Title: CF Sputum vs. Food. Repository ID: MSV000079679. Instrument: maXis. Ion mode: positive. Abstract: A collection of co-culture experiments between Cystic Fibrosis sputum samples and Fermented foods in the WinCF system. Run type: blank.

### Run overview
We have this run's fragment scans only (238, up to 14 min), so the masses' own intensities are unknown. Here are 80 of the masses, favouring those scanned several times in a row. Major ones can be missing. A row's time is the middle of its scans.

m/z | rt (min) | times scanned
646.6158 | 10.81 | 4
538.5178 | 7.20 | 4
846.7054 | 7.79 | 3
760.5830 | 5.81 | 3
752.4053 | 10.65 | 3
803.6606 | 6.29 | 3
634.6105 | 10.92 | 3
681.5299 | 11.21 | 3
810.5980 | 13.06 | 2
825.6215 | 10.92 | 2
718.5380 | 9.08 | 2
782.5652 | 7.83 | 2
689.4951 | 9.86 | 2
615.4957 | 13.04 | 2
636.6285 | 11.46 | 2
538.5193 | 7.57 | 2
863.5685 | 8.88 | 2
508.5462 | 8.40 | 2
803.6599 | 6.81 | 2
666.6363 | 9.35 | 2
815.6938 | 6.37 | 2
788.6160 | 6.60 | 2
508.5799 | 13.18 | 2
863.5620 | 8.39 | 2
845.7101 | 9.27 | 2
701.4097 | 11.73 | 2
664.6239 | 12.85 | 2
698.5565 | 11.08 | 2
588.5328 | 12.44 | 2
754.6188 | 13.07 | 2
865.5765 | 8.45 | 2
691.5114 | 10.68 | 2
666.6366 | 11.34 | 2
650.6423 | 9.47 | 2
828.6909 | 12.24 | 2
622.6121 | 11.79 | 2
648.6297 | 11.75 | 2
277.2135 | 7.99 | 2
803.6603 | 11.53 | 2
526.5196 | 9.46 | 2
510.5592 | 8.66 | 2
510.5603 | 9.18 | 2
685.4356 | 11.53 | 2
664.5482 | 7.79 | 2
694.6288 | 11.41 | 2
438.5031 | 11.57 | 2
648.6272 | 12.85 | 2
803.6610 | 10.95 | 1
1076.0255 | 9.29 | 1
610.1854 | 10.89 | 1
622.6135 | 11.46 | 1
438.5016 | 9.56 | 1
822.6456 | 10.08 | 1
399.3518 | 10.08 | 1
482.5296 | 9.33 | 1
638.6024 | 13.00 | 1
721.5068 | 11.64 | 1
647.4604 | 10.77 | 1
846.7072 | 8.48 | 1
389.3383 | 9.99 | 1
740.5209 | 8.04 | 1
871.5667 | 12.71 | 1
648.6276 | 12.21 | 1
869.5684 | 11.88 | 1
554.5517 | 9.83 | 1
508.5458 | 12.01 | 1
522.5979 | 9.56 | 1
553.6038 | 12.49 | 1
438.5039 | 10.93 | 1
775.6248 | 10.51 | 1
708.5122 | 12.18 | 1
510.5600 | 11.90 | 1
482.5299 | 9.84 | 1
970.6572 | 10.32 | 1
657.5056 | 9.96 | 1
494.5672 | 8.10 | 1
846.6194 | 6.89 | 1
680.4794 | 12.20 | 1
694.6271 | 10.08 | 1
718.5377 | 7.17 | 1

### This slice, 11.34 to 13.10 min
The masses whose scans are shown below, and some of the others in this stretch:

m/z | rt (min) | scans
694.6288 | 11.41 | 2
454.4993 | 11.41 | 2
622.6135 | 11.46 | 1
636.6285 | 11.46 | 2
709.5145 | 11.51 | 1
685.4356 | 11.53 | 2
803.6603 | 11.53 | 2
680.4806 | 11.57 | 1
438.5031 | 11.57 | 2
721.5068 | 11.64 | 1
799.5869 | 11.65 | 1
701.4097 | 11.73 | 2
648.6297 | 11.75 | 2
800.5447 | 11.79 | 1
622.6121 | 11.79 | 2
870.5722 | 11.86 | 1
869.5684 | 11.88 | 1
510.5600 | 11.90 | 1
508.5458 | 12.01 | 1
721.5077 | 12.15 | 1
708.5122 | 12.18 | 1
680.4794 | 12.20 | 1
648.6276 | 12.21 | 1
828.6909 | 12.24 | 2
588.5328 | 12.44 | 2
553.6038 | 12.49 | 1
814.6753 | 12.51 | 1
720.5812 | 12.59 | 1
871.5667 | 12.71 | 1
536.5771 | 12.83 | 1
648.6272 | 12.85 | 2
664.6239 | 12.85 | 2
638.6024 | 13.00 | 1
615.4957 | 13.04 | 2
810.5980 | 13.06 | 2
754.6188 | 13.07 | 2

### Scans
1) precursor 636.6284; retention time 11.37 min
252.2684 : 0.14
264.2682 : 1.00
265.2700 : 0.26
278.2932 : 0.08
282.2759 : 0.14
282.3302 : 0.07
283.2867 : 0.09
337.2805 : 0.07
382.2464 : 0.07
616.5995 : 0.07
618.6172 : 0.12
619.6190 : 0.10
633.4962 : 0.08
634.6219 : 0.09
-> Likely the lipid Cer 41:1;O2 (C41H81NO3, [M+H]+).
Assigned peaks: 618.6172: C41H80NO2+ | 252.2684: C17H34N+

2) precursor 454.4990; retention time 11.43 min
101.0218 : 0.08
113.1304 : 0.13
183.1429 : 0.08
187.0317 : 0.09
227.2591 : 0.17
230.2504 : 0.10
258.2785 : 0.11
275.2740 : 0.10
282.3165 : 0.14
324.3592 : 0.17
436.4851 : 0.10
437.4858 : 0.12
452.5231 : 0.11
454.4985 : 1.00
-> Composition C30H64NO+; not identified further. This scan alone may not settle the call.

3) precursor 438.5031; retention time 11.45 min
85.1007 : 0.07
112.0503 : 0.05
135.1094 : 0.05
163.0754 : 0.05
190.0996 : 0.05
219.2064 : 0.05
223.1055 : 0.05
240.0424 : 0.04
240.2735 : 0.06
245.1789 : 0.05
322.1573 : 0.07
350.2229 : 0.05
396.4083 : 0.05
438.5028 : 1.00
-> Ion formula probably C30H64N+.

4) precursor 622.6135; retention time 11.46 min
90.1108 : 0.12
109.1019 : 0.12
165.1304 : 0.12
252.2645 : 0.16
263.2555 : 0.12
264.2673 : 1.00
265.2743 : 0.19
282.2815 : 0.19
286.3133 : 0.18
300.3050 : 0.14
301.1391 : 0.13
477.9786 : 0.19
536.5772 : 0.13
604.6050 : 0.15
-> Fragments are those of a ceramide. Mass fits Cer 18:1;O2/22:0, C40H79NO3, as [M+H]+.
Assigned peaks: 604.6050: C40H78NO2+ | 536.5772: C36H74NO+ | 109.1019: C8H13+

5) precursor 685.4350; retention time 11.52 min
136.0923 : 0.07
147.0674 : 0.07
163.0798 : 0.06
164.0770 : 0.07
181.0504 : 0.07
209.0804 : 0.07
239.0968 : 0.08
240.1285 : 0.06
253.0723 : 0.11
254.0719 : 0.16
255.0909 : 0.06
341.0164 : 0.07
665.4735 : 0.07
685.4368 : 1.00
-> Composition C42H63NaO4P+; not identified further. Another ion of the same compound would help confirm this.

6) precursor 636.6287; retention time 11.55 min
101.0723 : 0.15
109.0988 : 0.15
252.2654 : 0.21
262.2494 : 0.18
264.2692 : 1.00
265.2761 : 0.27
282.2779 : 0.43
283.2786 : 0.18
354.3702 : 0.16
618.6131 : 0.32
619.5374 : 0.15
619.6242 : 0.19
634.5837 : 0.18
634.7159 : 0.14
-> Lipid: Cer 18:1;O2/23:0 (C41H81NO3, [M+H]+).

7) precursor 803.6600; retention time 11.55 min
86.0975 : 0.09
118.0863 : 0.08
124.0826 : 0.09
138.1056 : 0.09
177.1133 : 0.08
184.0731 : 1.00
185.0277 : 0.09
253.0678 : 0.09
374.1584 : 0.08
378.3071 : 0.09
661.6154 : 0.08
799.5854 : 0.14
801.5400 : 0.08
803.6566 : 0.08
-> Tentatively the lipid SM 40:1;O3 (C45H91N2O7P, [M+H]+). This scan alone may not settle the call.
Assigned peaks: 803.6566: C45H92N2O7P+ (precursor) | 118.0863: C5H12NO2+ | 86.0975: C5H12N+

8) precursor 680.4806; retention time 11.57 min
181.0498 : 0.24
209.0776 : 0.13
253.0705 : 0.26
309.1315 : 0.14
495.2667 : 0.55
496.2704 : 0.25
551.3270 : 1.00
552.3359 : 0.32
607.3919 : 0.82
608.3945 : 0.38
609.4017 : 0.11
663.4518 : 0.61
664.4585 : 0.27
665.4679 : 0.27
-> Ion formula probably C42H67NO4P+. Likely class: Organic phosphoric acids and derivatives.
Possible structures for C42H63O4P [M+NH4]+ (probability): Tris(2,4-di-tert-butylphenyl)phosphate, CC(C)(C)c1ccc(OP(=O)(Oc2ccc(C(C)(C)C)cc2C(C)(C)C)Oc2ccc(C(C)(C)C)cc2C(C)(C)C)c(C(C)(C)C)c1, p=0.43 | not listed, p=0.57
Assigned peaks: 663.4518: C42H64O4P+ | 607.3919: C38H56O4P+ | 552.3359: C34H49O4P+• | 551.3270: C34H48O4P+ | 495.2667: C30H40O4P+

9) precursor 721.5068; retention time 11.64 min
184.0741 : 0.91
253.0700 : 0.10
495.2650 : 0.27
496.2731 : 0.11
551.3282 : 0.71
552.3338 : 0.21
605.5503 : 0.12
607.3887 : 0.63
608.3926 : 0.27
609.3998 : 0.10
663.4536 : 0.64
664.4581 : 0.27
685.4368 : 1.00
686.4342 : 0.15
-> Ion formula probably C44H70N2O4P+. Another ion of the same compound would help confirm this.

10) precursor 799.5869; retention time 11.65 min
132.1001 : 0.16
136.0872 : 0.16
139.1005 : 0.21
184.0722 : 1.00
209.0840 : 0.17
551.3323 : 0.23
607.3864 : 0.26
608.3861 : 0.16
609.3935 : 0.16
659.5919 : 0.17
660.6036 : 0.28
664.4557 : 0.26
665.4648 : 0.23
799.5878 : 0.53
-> Fragments with one fitting formula: 136.0872 C7H10N3+. No formula scored well. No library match.

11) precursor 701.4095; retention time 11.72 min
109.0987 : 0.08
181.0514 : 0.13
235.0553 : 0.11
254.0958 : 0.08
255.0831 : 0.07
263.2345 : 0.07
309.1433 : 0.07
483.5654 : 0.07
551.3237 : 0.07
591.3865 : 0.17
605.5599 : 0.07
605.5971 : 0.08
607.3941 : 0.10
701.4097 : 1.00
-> Ion formula probably C42H63KO4P+. Another ion of the same compound would help confirm this.

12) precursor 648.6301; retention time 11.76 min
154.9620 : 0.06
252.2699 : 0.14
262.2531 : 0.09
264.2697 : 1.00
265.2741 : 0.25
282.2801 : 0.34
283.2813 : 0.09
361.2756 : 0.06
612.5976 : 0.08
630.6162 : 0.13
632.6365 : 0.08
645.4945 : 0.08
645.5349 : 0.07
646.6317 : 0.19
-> ceramide; Cer 18:1;O2/24:1; C42H81NO3; [M+H]+.
Assigned peaks: 630.6162: C42H80NO2+ | 282.2801: C18H36NO+ | 262.2531: C18H32N+ | 252.2699: C17H34N+

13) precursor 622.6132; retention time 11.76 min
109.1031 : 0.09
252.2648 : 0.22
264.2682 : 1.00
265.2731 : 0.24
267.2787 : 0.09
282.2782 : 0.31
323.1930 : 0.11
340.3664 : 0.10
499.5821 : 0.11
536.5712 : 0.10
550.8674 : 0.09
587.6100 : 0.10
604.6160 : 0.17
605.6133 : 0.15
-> Cer 18:1;O2/22:0, C40H79NO3, [M+H]+; ceramide by its class-specific fragments. Double-bond positions are not determined.
Assigned peaks: 282.2782: C18H36NO+

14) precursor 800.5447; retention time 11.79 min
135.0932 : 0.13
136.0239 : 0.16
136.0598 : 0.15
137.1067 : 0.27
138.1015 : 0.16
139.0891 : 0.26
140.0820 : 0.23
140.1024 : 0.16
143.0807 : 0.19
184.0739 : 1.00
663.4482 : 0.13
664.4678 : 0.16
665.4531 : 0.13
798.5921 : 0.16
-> Ion formula probably C43H79NO10P+.
Assigned peaks: 665.4531: C38H66O7P+ | 136.0598: C4H10NO4+ | 136.0239: C3H6NO5+

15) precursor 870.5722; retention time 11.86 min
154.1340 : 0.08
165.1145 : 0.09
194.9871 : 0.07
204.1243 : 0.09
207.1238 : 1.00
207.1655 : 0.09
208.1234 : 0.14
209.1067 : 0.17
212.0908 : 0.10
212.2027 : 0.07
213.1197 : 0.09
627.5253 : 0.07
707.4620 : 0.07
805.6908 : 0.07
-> Fragments with one fitting formula: 154.1340 C8H16N3+. No formula scored well. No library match.

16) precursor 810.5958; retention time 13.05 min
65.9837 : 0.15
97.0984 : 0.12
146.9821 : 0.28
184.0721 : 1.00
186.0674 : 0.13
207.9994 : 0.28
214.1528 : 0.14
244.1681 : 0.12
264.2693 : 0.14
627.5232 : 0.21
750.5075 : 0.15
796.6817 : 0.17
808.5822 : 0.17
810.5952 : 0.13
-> Ion formula probably C44H86NNaO8P+. Another ion of the same compound would help confirm this.

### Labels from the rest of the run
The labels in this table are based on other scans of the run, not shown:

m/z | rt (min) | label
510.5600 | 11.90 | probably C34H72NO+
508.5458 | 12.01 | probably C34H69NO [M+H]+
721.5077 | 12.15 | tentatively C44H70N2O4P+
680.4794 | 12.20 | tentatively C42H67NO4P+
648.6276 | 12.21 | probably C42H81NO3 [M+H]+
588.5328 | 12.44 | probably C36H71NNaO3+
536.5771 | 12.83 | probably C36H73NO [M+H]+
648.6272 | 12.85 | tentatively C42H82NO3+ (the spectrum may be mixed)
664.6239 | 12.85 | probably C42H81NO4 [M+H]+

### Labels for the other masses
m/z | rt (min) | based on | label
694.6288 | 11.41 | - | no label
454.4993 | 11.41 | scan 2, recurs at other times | probably C30H64NO+ (perhaps background, or a peak's tail)
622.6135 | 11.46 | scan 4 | Cer 18:1;O2/22:0, C40H79NO3 [M+H]+
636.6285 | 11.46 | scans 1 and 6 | likely Cer 41:1;O2, C41H81NO3 [M+H]+
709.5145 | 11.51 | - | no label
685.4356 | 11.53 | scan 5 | probably C42H63NaO4P+
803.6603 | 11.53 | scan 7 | tentatively SM 40:1;O3, C45H91N2O7P [M+H]+
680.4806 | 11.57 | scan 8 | tentatively C42H67NO4P+
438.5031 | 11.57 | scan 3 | tentatively C30H64N+
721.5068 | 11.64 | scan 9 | tentatively C44H70N2O4P+
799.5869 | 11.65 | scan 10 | no label
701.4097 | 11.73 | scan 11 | tentatively C42H63KO4P+
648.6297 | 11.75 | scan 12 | Cer 18:1;O2/24:1, C42H81NO3 [M+H]+
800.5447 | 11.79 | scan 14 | tentatively C43H79NO10P+
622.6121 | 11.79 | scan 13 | Cer 18:1;O2/22:0, C40H79NO3 [M+H]+
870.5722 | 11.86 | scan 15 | no label
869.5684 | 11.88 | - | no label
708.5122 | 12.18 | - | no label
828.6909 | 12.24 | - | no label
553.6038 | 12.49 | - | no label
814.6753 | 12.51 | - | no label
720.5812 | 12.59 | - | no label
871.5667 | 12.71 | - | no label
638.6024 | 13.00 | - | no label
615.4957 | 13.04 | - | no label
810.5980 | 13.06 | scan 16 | tentatively C44H86NNaO8P+
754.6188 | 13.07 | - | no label